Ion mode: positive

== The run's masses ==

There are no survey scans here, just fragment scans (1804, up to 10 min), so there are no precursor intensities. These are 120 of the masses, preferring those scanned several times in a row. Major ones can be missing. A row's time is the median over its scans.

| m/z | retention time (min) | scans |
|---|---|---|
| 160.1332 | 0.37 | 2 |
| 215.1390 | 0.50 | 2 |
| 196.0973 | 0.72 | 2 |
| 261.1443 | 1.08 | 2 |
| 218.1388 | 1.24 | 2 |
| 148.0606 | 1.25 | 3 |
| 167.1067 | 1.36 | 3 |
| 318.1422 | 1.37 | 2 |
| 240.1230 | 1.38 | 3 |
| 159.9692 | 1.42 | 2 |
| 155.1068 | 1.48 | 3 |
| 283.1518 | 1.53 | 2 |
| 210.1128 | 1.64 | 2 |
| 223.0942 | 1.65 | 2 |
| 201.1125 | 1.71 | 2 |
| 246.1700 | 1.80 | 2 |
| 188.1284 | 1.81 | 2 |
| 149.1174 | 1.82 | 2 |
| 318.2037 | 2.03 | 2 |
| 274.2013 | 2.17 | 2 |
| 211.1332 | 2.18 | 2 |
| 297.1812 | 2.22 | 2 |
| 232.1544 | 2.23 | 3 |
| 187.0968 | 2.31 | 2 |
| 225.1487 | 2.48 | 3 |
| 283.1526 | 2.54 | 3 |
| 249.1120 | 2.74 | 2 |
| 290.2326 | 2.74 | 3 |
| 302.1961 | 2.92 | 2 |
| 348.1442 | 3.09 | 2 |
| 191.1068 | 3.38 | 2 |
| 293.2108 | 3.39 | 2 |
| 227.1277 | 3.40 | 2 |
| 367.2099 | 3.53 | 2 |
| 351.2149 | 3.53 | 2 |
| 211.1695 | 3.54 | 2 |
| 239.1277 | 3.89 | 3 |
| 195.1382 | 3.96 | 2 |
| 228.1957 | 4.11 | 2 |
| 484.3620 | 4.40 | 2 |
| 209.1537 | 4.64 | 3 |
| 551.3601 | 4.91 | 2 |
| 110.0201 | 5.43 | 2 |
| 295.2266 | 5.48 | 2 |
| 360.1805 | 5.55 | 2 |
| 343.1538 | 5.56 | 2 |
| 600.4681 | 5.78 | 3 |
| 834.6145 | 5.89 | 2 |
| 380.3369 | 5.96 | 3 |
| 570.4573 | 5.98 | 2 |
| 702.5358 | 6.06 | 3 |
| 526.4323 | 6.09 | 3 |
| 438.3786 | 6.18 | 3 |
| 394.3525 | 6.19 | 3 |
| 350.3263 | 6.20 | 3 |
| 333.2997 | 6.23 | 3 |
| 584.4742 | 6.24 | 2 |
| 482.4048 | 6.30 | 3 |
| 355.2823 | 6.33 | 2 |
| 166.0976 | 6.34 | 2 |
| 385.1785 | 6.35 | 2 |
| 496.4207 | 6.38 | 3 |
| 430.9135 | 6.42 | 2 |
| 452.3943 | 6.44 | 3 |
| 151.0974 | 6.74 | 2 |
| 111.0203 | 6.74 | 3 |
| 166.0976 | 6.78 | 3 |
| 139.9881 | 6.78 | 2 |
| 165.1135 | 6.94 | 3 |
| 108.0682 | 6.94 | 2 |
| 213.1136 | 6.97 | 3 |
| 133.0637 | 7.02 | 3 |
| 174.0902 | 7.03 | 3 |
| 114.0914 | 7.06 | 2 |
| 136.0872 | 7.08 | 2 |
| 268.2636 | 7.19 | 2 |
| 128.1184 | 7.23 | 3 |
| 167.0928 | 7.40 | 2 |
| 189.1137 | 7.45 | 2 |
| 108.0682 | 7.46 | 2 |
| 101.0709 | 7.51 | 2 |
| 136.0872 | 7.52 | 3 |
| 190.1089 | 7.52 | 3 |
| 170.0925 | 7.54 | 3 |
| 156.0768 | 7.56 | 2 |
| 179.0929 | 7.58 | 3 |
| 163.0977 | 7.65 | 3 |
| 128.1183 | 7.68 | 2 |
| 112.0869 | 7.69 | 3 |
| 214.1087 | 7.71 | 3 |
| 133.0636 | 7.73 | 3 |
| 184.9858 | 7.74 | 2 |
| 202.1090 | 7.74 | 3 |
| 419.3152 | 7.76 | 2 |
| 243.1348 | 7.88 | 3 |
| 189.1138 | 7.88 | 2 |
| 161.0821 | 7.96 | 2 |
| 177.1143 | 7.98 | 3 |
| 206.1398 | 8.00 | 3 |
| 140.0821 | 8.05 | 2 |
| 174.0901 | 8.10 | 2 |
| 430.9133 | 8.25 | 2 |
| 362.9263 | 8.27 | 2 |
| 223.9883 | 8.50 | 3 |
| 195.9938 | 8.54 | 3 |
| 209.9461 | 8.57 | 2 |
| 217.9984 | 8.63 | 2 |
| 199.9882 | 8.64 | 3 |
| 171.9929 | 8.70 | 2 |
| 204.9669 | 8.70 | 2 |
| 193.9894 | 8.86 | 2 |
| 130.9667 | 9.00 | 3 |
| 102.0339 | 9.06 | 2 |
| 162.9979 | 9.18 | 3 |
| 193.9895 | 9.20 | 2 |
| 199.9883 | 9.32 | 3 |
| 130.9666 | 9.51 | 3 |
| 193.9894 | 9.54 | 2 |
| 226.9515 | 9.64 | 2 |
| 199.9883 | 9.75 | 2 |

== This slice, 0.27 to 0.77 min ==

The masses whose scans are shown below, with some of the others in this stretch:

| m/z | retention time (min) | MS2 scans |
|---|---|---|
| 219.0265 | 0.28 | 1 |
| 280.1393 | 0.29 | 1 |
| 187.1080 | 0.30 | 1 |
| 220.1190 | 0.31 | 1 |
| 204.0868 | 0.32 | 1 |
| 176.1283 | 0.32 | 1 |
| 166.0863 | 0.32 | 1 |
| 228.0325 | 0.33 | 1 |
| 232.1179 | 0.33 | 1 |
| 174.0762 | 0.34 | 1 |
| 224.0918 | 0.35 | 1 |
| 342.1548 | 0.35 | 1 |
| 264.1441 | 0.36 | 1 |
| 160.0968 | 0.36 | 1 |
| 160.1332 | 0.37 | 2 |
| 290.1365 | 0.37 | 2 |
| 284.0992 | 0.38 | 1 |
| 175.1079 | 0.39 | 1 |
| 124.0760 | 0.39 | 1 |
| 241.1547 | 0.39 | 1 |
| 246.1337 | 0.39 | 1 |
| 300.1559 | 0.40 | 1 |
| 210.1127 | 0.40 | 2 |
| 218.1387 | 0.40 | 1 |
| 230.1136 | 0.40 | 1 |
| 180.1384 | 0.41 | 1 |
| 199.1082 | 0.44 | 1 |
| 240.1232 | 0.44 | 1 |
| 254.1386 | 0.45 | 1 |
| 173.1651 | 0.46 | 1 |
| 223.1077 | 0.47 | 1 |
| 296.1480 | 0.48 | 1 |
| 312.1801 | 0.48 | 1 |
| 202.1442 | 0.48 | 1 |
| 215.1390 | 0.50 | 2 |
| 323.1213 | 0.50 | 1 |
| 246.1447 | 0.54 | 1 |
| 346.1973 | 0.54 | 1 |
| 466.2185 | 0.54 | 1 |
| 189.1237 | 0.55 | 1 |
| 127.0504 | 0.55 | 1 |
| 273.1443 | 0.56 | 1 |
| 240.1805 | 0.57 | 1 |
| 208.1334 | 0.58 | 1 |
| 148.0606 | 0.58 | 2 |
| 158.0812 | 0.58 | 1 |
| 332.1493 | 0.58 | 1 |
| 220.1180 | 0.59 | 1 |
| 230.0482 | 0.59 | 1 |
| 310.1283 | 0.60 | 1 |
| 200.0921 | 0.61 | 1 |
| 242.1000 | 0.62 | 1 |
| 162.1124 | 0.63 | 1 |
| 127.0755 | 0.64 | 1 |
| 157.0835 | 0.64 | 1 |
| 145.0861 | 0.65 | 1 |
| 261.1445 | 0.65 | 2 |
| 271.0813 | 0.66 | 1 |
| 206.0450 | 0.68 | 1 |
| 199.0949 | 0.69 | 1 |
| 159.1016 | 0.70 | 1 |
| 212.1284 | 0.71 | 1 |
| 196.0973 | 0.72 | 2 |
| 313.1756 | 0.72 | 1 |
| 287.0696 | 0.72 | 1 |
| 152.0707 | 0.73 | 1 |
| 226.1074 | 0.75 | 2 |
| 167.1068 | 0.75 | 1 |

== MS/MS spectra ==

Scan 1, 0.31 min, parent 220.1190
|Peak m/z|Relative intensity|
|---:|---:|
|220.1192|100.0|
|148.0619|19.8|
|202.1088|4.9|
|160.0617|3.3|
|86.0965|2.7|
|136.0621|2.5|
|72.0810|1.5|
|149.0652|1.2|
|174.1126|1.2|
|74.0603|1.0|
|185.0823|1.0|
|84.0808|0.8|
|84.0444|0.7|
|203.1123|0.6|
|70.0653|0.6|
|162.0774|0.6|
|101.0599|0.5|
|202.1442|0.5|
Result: Best structure, with high confidence: Zeatin, CC(=CCNc1nc[nH]c2ncnc1-2)CO (C10H13N5O, [M+H]+).
Possible structures for C10H13N5O [M+H]+ (probability):
  Zeatin, CC(=CCNc1nc[nH]c2ncnc1-2)CO: 90%
  not listed: 10%
Peaks:
  220.1192: C10H14N5O+ precursor
  202.1088: C10H12N5+ (H2O lost)
  185.0823: C10H9N4+ (H2O + NH3 lost)
  160.0617: C7H6N5+ (C3H8O lost)
  148.0619: C6H6N5+ (C4H8O lost)
  136.0621: C5H6N5+ protonated adenine
  84.0808: C5H10N+
  74.0603: C3H8NO+
  72.0810: C4H10N+

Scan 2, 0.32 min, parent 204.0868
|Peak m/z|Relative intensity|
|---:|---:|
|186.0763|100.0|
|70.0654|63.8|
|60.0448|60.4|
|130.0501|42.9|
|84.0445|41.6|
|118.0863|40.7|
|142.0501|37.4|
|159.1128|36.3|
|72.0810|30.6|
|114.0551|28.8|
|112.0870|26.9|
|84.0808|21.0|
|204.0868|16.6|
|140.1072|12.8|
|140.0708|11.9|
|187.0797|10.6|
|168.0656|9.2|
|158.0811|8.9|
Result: The ion is C8H14NO5+.
Peaks:
  204.0868: C8H14NO5+ precursor
  186.0763: C8H12NO4+ (H2O lost)
  168.0656: C8H10NO3+ (2 H2O lost)
  158.0811: C7H12NO3+ (CH2O2 lost)
  142.0501: C6H8NO3+ (C2H6O2 lost)
  140.0708: C7H10NO2+ (CH2O2 + H2O lost)
  130.0501: C5H8NO3+ (C3H6O2 lost)
  118.0863: C5H12NO2+ (C3H2O3 lost)
  114.0551: C5H8NO2+ (C3H6O3 lost)
  84.0808: C5H10N+
  84.0445: C4H6NO+
  72.0810: C4H10N+
  70.0654: C4H8N+
  60.0448: C2H6NO+

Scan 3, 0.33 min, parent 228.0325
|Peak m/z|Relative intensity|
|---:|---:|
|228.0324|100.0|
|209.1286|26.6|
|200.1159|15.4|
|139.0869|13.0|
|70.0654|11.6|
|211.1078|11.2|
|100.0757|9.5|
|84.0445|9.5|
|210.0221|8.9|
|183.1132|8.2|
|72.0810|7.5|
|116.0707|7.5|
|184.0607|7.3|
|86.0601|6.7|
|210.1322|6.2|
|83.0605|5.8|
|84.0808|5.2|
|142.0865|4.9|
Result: Precursor loses H2O to 210.0221. Small ions: 86.0601 C4H8NO+, 84.0445 C4H6NO+, 70.0654 C4H8N+. Possible markers: 84.0445 (glutamate or glutamine fragment), 70.0654 (proline immonium).

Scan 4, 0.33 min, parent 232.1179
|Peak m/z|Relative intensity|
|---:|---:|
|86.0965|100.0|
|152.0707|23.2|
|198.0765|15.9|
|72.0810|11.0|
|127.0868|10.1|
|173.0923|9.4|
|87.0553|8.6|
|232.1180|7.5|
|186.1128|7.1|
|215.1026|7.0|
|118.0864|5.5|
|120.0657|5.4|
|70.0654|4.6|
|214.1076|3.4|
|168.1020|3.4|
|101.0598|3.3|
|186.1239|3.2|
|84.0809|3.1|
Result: Likely formula C10H17NO5 ([M+H]+, ion C10H18NO5+). Class: Carboxylic acids and derivatives.
Peaks:
  232.1180: C10H18NO5+ precursor
  198.0765: C9H12NO4+
  186.1128: C9H16NO3+ (CH2O2 lost)
  152.0707: C8H10NO2+
  120.0657: C4H10NO3+
  118.0864: C5H12NO2+
  86.0965: C5H12N+
  72.0810: C4H10N+
  70.0654: C4H8N+

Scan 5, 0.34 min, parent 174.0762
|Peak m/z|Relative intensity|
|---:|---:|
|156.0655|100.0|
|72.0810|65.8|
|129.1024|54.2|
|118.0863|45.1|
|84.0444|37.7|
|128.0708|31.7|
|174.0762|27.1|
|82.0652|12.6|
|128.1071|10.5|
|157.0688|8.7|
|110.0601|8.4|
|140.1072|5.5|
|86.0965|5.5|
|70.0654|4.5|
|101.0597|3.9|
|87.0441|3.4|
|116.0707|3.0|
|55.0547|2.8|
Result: Likely formula C7H11NO4 ([M+H]+, ion C7H12NO4+).
Peaks:
  174.0762: C7H12NO4+ precursor
  156.0655: C7H10NO3+ (H2O lost)
  128.0708: C6H10NO2+ (CH2O2 lost)
  118.0863: C5H12NO2+ (C2O2 lost)
  110.0601: C6H8NO+ (CH2O2 + H2O lost)
  86.0965: C5H12N+ (C2O4 lost)
  84.0444: C4H6NO+ (C3H6O3 lost)
  82.0652: C5H8N+ (C2H4O4 lost)
  72.0810: C4H10N+
  70.0654: C4H8N+

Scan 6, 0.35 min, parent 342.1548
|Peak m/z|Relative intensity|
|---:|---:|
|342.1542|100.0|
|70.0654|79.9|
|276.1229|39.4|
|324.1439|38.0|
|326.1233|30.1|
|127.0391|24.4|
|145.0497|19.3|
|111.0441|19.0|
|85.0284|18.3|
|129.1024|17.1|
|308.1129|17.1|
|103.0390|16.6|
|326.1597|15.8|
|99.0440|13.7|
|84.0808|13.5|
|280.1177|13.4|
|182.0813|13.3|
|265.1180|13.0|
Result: Formula only (level 4): ion C16H24NO7+; adduct uncertain.
Peaks:
  342.1542: C16H24NO7+ precursor
  326.1233: C15H20NO7+ (CH4 lost)
  324.1439: C16H22NO6+ (H2O lost)
  308.1129: C15H18NO6+
  280.1177: C14H18NO5+ (C2H6O2 lost)
  276.1229: C15H18NO4+
  182.0813: C9H12NO3+
  145.0497: C6H9O4+
  127.0391: C6H7O3+
  111.0441: C6H7O2+
  103.0390: C4H7O3+
  99.0440: C5H7O2+
  85.0284: C4H5O2+
  84.0808: C5H10N+
  70.0654: C4H8N+

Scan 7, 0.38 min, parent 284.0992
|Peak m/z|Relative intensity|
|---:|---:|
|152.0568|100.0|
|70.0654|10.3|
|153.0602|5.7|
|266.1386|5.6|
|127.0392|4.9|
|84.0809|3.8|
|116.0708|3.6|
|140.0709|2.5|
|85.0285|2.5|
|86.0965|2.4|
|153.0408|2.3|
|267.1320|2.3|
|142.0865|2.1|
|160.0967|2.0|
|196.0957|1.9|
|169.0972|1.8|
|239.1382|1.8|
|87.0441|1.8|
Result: Likely formula C10H13N5O5 ([M+H]+, ion C10H14N5O5+).
Possible structures for C10H13N5O5 [M+H]+ (probability):
  Guanosine, Nc1nc2c(ncn2C2OC(CO)C(O)C2O)c(=O)[nH]1: 14%
  not listed: 86%
Peaks:
  152.0568: C5H6N5O+
  127.0392: C6H7O3+
  70.0654: C4H8N+

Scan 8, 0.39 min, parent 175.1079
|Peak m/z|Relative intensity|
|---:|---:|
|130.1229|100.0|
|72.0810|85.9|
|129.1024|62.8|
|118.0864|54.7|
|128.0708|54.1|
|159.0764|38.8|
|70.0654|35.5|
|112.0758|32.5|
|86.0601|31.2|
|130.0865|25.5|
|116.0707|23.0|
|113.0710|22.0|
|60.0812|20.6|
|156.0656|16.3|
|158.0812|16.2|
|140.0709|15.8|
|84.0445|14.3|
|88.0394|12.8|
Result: Likely Gly-Val, CC(C)C(NC(=O)CN)C(=O)O or a close isomer (C7H14N2O3, [M+H]+).
Peaks:
  159.0764: C6H11N2O3+ (CH4 lost)
  158.0812: C7H12NO3+ (NH3 lost)
  140.0709: C7H10NO2+ (H2O + NH3 lost)
  130.0865: C6H12NO2+ (CH3NO lost)
  129.1024: C6H13N2O+ (CH2O2 lost)
  128.0708: C6H10NO2+ (CH5NO lost)
  118.0864: C5H12NO2+ (C2H3NO lost)
  116.0707: C5H10NO2+ (C2H5NO lost)
  113.0710: C5H9N2O+ (C2H6O2 lost)
  112.0758: C6H10NO+ (CH5NO2 lost)
  88.0394: C3H6NO2+ (C4H9NO lost)
  86.0601: C4H8NO+ (C3H7NO2 lost)
  84.0445: C4H6NO+ (C3H9NO2 lost)
  72.0810: C4H10N+
  70.0654: C4H8N+
  60.0812: C3H10N+

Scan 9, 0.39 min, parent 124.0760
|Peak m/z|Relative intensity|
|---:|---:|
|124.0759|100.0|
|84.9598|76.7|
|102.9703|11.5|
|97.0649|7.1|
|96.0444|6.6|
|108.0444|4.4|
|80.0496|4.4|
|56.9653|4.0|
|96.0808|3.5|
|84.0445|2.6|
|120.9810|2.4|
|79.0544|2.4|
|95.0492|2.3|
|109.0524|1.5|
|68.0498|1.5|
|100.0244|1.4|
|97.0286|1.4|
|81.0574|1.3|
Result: The ion is C7H10NO+. This scan alone may not settle the call.

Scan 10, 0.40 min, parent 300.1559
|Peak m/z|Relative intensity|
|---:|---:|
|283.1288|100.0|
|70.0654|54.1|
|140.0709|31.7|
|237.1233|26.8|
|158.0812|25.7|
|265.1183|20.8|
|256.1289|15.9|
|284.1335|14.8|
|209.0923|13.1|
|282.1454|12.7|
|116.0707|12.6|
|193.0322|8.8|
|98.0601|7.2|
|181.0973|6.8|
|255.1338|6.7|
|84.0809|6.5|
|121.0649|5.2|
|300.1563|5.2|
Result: Likely formula C13H21N3O5 ([M+H]+, ion C13H22N3O5+).
Peaks:
  300.1563: C13H22N3O5+ precursor
  283.1288: C13H19N2O5+ (NH3 lost)
  282.1454: C13H20N3O4+ (H2O lost)
  265.1183: C13H17N2O4+ (H2O + NH3 lost)
  256.1289: C11H18N3O4+ (C2H4O lost)
  255.1338: C12H19N2O4+ (CH3NO lost)
  237.1233: C12H17N2O3+ (CH5NO2 lost)
  209.0923: C10H13N2O3+ (C3H9NO2 lost)
  181.0973: C9H13N2O2+
  158.0812: C7H12NO3+
  140.0709: C7H10NO2+
  121.0649: C8H9O+
  116.0707: C5H10NO2+
  98.0601: C5H8NO+
  84.0809: C5H10N+
  70.0654: C4H8N+

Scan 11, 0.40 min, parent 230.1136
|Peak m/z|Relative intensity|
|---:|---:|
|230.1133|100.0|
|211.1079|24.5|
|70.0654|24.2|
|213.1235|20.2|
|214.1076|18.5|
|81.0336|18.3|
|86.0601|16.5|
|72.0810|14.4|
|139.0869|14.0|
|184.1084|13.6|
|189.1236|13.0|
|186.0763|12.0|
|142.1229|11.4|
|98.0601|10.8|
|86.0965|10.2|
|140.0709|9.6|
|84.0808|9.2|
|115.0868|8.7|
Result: Likely formula C9H15N3O4 ([M+H]+, ion C9H16N3O4+). This scan alone may not settle the call.
Peaks:
  230.1133: C9H16N3O4+ precursor
  186.0763: C8H12NO4+ (CH4N2 lost)
  184.1084: C8H14N3O2+ (CH2O2 lost)
  142.1229: C8H16NO+ (CN2O3 lost)
  140.0709: C7H10NO2+ (C2H6N2O2 lost)
  139.0869: C7H11N2O+ (C2H5NO3 lost)
  115.0868: C5H11N2O+
  98.0601: C5H8NO+
  86.0965: C5H12N+
  86.0601: C4H8NO+
  84.0808: C5H10N+
  81.0336: C5H5O+
  72.0810: C4H10N+
  70.0654: C4H8N+

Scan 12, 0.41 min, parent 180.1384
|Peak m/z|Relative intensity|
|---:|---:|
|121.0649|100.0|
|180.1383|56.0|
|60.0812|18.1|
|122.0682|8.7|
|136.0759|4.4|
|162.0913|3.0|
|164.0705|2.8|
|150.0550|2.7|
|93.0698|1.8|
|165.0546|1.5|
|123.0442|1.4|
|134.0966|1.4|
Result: Likely Candicine, C[N+](C)(C)CCc1ccc(O)cc1 (C11H18NO, [M]+).
Possible structures for C11H18NO [M]+ (probability):
  Candicine, C[N+](C)(C)CCc1ccc(O)cc1: 87%
  not listed: 13%
Peaks:
  180.1383: C11H18NO+ precursor
  136.0759: C8H10NO+ (C3H8 lost)
  121.0649: C8H9O+ (C3H9N lost)
  60.0812: C3H10N+ protonated trimethylamine

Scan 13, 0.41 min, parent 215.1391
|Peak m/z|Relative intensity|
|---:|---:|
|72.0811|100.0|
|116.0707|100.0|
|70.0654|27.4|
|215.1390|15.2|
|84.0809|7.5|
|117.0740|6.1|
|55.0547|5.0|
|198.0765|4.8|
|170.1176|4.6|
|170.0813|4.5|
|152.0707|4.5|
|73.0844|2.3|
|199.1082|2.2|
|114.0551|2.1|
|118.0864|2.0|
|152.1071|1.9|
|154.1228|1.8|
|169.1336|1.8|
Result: Neutral formula C10H18N2O3 ([M+H]+); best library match Valylproline, SMILES CC(C)C(N)C(=O)N1CCCC1C(=O)O. Belongs to Organic acids and derivatives > Carboxylic acids and derivatives.
Peaks:
  215.1390: C10H19N2O3+ precursor
  170.0813: C8H12NO3+ (C2H7N lost)
  116.0707: C5H10NO2+ (C5H9NO lost)
  84.0809: C5H10N+
  72.0811: C4H10N+ valine immonium
  70.0654: C4H8N+ pyrrolinium (proline/pyrrolidine immonium)
  55.0547: C4H7+

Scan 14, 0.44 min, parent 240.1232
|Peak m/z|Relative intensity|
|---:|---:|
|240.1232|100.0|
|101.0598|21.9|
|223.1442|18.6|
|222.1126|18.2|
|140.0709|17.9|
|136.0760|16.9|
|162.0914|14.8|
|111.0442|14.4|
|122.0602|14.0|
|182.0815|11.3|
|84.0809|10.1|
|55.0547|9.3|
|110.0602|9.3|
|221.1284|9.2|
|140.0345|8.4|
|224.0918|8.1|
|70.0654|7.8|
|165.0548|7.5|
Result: Likely formula C12H17NO4 ([M+H]+, ion C12H18NO4+).
Peaks:
  240.1232: C12H18NO4+ precursor
  224.0918: C11H14NO4+ (CH4 lost)
  222.1126: C12H16NO3+ (H2O lost)
  182.0815: C9H12NO3+ (C3H6O lost)
  165.0548: C9H9O3+ (C3H9NO lost)
  162.0914: C10H12NO+ (C2H6O3 lost)
  140.0709: C7H10NO2+
  140.0345: C6H6NO3+
  136.0760: C8H10NO+
  122.0602: C7H8NO+
  111.0442: C6H7O2+
  110.0602: C6H8NO+
  101.0598: C5H9O2+
  84.0809: C5H10N+
  70.0654: C4H8N+
  55.0547: C4H7+

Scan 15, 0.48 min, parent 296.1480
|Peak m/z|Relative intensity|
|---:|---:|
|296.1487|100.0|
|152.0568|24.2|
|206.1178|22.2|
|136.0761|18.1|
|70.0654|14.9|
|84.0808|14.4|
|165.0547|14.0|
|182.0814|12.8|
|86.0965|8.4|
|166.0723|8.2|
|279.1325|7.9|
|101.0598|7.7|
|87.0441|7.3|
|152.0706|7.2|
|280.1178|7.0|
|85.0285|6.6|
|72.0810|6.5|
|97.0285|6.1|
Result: Best ion formula, uncertain: C15H22NO5+. Another ion of the same compound would help confirm this.
Peaks:
  296.1487: C15H22NO5+ precursor
  280.1178: C14H18NO5+ (CH4 lost)
  206.1178: C12H16NO2+ (C3H6O3 lost)
  182.0814: C9H12NO3+
  165.0547: C9H9O3+
  152.0706: C8H10NO2+
  136.0761: C8H10NO+
  101.0598: C5H9O2+
  97.0285: C5H5O2+
  87.0441: C4H7O2+
  86.0965: C5H12N+
  85.0285: C4H5O2+
  84.0808: C5H10N+
  72.0810: C4H10N+
  70.0654: C4H8N+

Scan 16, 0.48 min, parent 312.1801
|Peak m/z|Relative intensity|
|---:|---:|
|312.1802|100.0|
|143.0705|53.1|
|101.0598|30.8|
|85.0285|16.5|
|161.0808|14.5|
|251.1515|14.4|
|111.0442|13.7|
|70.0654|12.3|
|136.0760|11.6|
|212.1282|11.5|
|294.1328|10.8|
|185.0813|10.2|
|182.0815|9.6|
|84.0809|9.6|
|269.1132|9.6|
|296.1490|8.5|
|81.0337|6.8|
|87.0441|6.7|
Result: Best ion formula, uncertain: C16H26NO5+.
Peaks:
  312.1802: C16H26NO5+ precursor
  296.1490: C15H22NO5+ (CH4 lost)
  251.1515: C14H21NO3+•
  212.1282: C11H18NO3+
  185.0813: C9H13O4+
  182.0815: C9H12NO3+
  161.0808: C7H13O4+
  143.0705: C7H11O3+
  136.0760: C8H10NO+
  111.0442: C6H7O2+
  101.0598: C5H9O2+
  87.0441: C4H7O2+
  85.0285: C4H5O2+
  84.0809: C5H10N+
  81.0337: C5H5O+
  70.0654: C4H8N+

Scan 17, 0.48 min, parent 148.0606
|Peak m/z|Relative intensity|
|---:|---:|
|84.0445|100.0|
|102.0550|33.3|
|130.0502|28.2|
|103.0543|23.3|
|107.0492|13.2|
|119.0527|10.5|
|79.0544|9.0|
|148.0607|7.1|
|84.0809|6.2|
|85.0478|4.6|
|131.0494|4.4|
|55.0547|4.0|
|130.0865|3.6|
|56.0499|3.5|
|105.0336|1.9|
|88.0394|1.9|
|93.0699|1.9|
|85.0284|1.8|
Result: Level 3: C5H9NO4 | [M+H]+ | glutamic acid or isomer | OC(=O)CCC(N)C(=O)O. Belongs to Carboxylic acids and derivatives.
Peaks:
  148.0607: C5H10NO4+ precursor
  130.0502: C5H8NO3+ (H2O lost)
  102.0550: C4H8NO2+ (CH2O2 lost)
  85.0284: C4H5O2+ (CH5NO2 lost)
  84.0445: C4H6NO+ (CH2O2 + H2O lost)
  56.0499: C3H6N+ (C2H4O4 lost)

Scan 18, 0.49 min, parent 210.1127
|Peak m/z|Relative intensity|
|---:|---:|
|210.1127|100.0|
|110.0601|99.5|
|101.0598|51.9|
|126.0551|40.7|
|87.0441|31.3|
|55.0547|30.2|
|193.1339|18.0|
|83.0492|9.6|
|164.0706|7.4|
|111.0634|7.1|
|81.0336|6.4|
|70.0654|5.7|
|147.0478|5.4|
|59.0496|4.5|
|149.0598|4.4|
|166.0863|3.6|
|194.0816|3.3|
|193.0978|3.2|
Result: The ion is C11H16NO3+.
Possible structures for C11H15NO3 [M+H]+ (probability):
  5-(4-methyl-2-oxo-1-pyridinyl)pentanoic acid, Cc1ccn(CCCCC(=O)O)c(=O)c1: 6%
  5-(3-methyl-2-oxo-1-pyridinyl)pentanoic acid, Cc1cccn(CCCCC(=O)O)c1=O: 4%
  not listed: 90%
Peaks:
  210.1127: C11H16NO3+ precursor
  164.0706: C9H10NO2+ (C2H6O lost)
  149.0598: C9H9O2+ (C2H7NO lost)
  126.0551: C6H8NO2+ (C5H8O lost)
  110.0601: C6H8NO+
  101.0598: C5H9O2+
  87.0441: C4H7O2+
  83.0492: C5H7O+
  81.0336: C5H5O+
  70.0654: C4H8N+
  59.0496: C3H7O+
  55.0547: C4H7+

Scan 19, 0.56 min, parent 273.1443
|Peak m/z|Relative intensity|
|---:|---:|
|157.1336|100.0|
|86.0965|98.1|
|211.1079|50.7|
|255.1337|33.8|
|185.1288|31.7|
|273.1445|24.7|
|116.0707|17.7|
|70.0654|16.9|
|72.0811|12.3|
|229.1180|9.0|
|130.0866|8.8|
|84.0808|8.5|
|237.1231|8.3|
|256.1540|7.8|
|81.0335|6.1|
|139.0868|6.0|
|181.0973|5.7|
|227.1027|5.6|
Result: The ion is C12H21N2O5+. Class: Carboxylic acids and derivatives.
Peaks:
  273.1445: C12H21N2O5+ precursor
  255.1337: C12H19N2O4+ (H2O lost)
  237.1231: C12H17N2O3+ (2 H2O lost)
  229.1180: C10H17N2O4+ (C2H4O lost)
  227.1027: C10H15N2O4+ (C2H6O lost)
  211.1079: C10H15N2O3+ (C2H6O2 lost)
  185.1288: C9H17N2O2+ (C3H4O3 lost)
  181.0973: C9H13N2O2+ (C3H8O3 lost)
  157.1336: C8H17N2O+
  139.0868: C7H11N2O+
  130.0866: C6H12NO2+
  116.0707: C5H10NO2+
  86.0965: C5H12N+
  84.0808: C5H10N+
  81.0335: C5H5O+
  72.0811: C4H10N+
  70.0654: C4H8N+

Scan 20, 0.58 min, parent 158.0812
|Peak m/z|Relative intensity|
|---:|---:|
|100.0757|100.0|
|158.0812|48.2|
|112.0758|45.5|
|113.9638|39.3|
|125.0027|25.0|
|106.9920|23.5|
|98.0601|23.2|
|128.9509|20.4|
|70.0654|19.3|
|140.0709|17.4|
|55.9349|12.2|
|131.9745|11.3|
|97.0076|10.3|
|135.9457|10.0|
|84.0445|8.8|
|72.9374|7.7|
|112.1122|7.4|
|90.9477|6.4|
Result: The ion is C7H12NO3+. Possibly formed in the source.
Peaks:
  158.0812: C7H12NO3+ precursor
  140.0709: C7H10NO2+ (H2O lost)
  112.0758: C6H10NO+ (CH2O2 lost)
  100.0757: C5H10NO+ (C2H2O2 lost)
  98.0601: C5H8NO+ (C2H4O2 lost)
  84.0445: C4H6NO+ (C3H6O2 lost)
  70.0654: C4H8N+ (C3H4O3 lost)

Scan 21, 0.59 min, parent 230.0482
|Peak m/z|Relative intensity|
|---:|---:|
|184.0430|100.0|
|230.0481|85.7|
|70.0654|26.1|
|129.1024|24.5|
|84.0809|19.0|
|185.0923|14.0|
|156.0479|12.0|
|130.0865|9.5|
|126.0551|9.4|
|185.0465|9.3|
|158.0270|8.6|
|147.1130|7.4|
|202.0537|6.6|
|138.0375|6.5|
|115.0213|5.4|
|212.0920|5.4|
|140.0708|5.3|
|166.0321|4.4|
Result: The ion is C9H12NO4S+. Class: Carboxylic acids and derivatives.
Peaks:
  230.0481: C9H12NO4S+ precursor
  202.0537: C8H12NO3S+ (CO lost)
  184.0430: C8H10NO2S+ (CH2O2 lost)
  166.0321: C8H8NOS+ (CH2O2 + H2O lost)
  158.0270: C6H8NO2S+ (C3H4O2 lost)
  156.0479: C7H10NOS+ (C2H2O3 lost)
  140.0708: C7H10NO2+ (C2H2O2S lost)
  138.0375: C7H8NS+ (C2H4O4 lost)
  130.0865: C6H12NO2+ (C3O2S lost)
  126.0551: C6H8NO2+
  115.0213: C5H7OS+
  84.0809: C5H10N+
  70.0654: C4H8N+

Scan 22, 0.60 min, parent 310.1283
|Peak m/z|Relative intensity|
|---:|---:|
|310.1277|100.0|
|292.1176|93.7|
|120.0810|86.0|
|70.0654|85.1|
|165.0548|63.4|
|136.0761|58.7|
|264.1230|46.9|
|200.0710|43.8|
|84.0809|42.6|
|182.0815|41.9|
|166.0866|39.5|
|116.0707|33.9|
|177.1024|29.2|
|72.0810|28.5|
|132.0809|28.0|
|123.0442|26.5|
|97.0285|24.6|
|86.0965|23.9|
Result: Best ion formula, uncertain: C15H20NO6+.
Peaks:
  310.1277: C15H20NO6+ precursor
  292.1176: C15H18NO5+ (H2O lost)
  264.1230: C14H18NO4+ (CH2O2 lost)
  200.0710: C12H10NO2+
  182.0815: C9H12NO3+
  166.0866: C9H12NO2+
  165.0548: C9H9O3+
  136.0761: C8H10NO+
  132.0809: C9H10N+
  123.0442: C7H7O2+
  120.0810: C8H10N+
  116.0707: C5H10NO2+
  97.0285: C5H5O2+
  86.0965: C5H12N+
  84.0809: C5H10N+
  72.0810: C4H10N+
  70.0654: C4H8N+

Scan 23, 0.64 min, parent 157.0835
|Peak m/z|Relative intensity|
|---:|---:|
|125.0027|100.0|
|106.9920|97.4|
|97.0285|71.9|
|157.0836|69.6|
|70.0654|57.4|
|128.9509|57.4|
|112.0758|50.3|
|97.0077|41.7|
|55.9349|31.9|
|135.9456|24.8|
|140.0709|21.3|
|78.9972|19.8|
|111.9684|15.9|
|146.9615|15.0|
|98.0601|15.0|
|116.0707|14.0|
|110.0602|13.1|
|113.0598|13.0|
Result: Small ions: 116.0707 C5H10NO2+, 113.0598 C6H9O2+, 112.0758 C6H10NO+, 110.0602 C6H8NO+, 98.0601 C5H8NO+, 97.0285 C5H5O2+.

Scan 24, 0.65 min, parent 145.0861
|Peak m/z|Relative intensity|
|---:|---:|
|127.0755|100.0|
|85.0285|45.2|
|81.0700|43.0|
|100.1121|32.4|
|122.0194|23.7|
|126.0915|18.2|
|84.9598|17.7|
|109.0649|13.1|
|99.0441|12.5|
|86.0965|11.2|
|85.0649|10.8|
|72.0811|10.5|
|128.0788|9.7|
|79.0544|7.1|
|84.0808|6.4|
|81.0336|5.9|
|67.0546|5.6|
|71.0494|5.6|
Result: Precursor loses H2O to 127.0755, 2 H2O to 109.0649, C2H6O to 99.0441, CH2O2 + H2O to 81.0700. Small ions: 127.0755 C7H11O2+, 99.0441 C5H7O2+, 85.0649 C5H9O+, 85.0285 C4H5O2+, 84.0808 C5H10N+, 81.0700 C6H9+, 79.0544 C6H7+, 72.0811 C4H10N+, 71.0494 C4H7O+, 67.0546 C5H7+.

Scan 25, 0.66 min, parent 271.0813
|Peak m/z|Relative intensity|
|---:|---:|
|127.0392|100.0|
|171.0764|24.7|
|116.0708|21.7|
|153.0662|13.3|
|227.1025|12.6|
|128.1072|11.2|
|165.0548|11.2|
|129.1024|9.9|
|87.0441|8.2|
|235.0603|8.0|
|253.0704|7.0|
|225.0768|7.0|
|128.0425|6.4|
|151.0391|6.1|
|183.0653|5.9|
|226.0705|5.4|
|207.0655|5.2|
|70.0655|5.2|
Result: Best ion formula, uncertain: C12H15O7+.
Peaks:
  253.0704: C12H13O6+ (H2O lost)
  235.0603: C12H11O5+ (2 H2O lost)
  225.0768: C11H13O5+ (CH2O2 lost)
  207.0655: C11H11O4+ (CH2O2 + H2O lost)
  183.0653: C9H11O4+ (C3H4O3 lost)
  165.0548: C9H9O3+
  151.0391: C8H7O3+
  127.0392: C6H7O3+
  87.0441: C4H7O2+

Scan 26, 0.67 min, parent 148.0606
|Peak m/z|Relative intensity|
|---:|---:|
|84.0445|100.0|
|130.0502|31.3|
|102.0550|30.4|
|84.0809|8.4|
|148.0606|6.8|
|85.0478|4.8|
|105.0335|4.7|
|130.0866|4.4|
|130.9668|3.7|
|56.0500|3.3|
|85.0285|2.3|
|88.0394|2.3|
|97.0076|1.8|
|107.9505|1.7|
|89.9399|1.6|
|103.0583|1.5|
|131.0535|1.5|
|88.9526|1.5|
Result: C5H9NO4, seen as [M+H]+. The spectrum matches glutamic acid, NC(CCC(=O)O)C(=O)O (MSI level 2). (Organic acids and derivatives / Carboxylic acids and derivatives).
Peaks:
  148.0606: C5H10NO4+ precursor
  130.0502: C5H8NO3+ (H2O lost)
  102.0550: C4H8NO2+ (CH2O2 lost)
  85.0285: C4H5O2+ (CH5NO2 lost)
  84.0445: C4H6NO+ (CH2O2 + H2O lost)
  56.0500: C3H6N+ (C2H4O4 lost)

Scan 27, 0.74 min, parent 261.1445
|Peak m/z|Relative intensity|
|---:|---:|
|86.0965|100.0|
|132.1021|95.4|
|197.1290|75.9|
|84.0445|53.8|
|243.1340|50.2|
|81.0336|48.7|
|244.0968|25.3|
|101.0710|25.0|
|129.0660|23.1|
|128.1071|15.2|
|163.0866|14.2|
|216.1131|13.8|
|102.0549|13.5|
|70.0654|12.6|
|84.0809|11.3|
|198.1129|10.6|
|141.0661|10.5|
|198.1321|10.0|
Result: Likely formula C11H20N2O5 ([M+H]+, ion C11H21N2O5+). Class: Carboxylic acids and derivatives.
Possible structures for C11H20N2O5 [M+H]+ (probability):
  glutamylisoleucine, CCC(C)C(NC(=O)C(N)CCC(=O)O)C(=O)O: 21%
  Glu-Leu, CC(C)CC(NC(=O)C(N)CCC(=O)O)C(=O)O: 8%
  not listed: 71%
Peaks:
  243.1340: C11H19N2O4+ (H2O lost)
  198.1129: C10H16NO3+ (CH5NO2 lost)
  197.1290: C10H17N2O2+ (CH2O2 + H2O lost)
  163.0866: C9H11N2O+
  141.0661: C6H9N2O2+
  132.1021: C6H14NO2+
  129.0660: C5H9N2O2+
  128.1071: C7H14NO+
  102.0549: C4H8NO2+
  101.0710: C4H9N2O+
  86.0965: C5H12N+
  84.0809: C5H10N+
  84.0445: C4H6NO+
  81.0336: C5H5O+
  70.0654: C4H8N+

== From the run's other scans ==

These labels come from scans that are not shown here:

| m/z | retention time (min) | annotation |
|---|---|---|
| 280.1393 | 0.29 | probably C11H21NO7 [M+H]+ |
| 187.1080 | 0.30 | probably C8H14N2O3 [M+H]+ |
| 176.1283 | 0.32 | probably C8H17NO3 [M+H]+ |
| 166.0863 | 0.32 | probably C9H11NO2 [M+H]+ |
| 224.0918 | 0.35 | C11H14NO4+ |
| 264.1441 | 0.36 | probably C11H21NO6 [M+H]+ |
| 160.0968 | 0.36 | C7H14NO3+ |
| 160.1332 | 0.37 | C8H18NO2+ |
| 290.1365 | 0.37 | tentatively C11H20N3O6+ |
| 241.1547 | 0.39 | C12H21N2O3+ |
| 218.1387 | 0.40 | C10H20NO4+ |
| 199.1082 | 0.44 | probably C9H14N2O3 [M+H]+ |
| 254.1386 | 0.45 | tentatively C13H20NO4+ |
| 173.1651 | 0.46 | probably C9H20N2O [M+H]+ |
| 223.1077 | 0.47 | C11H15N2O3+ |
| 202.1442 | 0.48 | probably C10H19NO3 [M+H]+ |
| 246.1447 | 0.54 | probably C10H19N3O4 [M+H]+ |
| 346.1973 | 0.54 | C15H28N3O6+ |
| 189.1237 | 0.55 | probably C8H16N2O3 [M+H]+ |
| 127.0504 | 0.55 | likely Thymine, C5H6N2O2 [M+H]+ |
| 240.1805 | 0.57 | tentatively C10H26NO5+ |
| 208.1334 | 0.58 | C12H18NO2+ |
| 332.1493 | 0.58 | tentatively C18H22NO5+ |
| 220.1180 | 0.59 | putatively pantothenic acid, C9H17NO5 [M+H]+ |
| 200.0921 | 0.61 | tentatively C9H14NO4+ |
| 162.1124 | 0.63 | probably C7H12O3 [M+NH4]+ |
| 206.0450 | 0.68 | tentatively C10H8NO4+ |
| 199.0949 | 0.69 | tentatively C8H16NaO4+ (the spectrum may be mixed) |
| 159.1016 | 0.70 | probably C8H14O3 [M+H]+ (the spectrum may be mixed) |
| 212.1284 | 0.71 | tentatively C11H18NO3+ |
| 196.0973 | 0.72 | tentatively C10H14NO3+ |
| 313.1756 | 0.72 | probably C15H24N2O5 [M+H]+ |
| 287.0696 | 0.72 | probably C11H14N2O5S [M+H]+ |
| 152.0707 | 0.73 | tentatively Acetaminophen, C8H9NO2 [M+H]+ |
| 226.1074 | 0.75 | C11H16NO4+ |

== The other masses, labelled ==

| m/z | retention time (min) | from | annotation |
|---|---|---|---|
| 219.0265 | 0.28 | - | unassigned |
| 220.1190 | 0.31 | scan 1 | Zeatin, C10H13N5O [M+H]+ |
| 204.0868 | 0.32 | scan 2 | C8H14NO5+ |
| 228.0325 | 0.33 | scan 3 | unassigned |
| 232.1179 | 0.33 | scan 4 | probably C10H17NO5 [M+H]+ |
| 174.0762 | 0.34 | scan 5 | probably C7H11NO4 [M+H]+ |
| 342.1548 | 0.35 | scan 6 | C16H24NO7+ |
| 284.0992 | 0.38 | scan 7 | probably C10H13N5O5 [M+H]+ |
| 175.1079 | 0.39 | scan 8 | likely Gly-Val or an isomer, C7H14N2O3 [M+H]+ |
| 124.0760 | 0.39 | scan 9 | probably C7H10NO+ |
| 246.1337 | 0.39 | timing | probably [M+H-H2O]+ of the molecule that gives 264.1441 (C11H21NO6) |
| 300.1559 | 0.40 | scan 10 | probably C13H21N3O5 [M+H]+ |
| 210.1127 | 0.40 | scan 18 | C11H16NO3+ |
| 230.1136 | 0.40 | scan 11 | probably C9H15N3O4 [M+H]+ |
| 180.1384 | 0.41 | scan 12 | likely Candicine, C11H18NO [M]+ |
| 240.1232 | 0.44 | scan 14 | probably C12H17NO4 [M+H]+ |
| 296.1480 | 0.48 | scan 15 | tentatively C15H22NO5+ |
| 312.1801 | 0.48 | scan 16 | tentatively C16H26NO5+ |
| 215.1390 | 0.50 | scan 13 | putatively Valylproline, C10H18N2O3 [M+H]+ |
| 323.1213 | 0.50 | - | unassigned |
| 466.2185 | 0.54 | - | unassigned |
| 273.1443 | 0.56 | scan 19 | C12H21N2O5+ |
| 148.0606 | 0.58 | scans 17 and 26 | putatively glutamic acid, C5H9NO4 [M+H]+ |
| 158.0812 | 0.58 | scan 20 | C7H12NO3+ |
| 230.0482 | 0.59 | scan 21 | C9H12NO4S+ |
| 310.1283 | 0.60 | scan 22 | tentatively C15H20NO6+ |
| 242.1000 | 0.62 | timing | probably [M+Na]+ of the molecule that gives 220.1180 (putatively pantothenic acid) |
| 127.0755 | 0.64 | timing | probably [M+H-H2O]+ of the molecule that gives 162.1124 (C7H12O3) |
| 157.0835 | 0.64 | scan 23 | unassigned |
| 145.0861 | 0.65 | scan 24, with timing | probably [M+H]+ of the molecule that gives 162.1124 (C7H12O3) |
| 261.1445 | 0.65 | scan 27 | probably C11H20N2O5 [M+H]+ |
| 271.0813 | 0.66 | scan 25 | tentatively C12H15O7+ |
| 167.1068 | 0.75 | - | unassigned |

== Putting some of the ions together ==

- At 0.36 min, 2 masses probably come from one molecule, C11H21NO6: 264.1441 [M+H]+ and 246.1337 [M+H-H2O]+.
- At 0.59 min, 2 masses probably come from one molecule, putatively pantothenic acid (C9H17NO5): 220.1180 [M+H]+ and 242.1000 [M+Na]+.
- At 0.63 min, 3 masses probably come from one molecule, C7H12O3: 162.1124 [M+NH4]+, 145.0861 [M+H]+ and 127.0755 [M+H-H2O]+.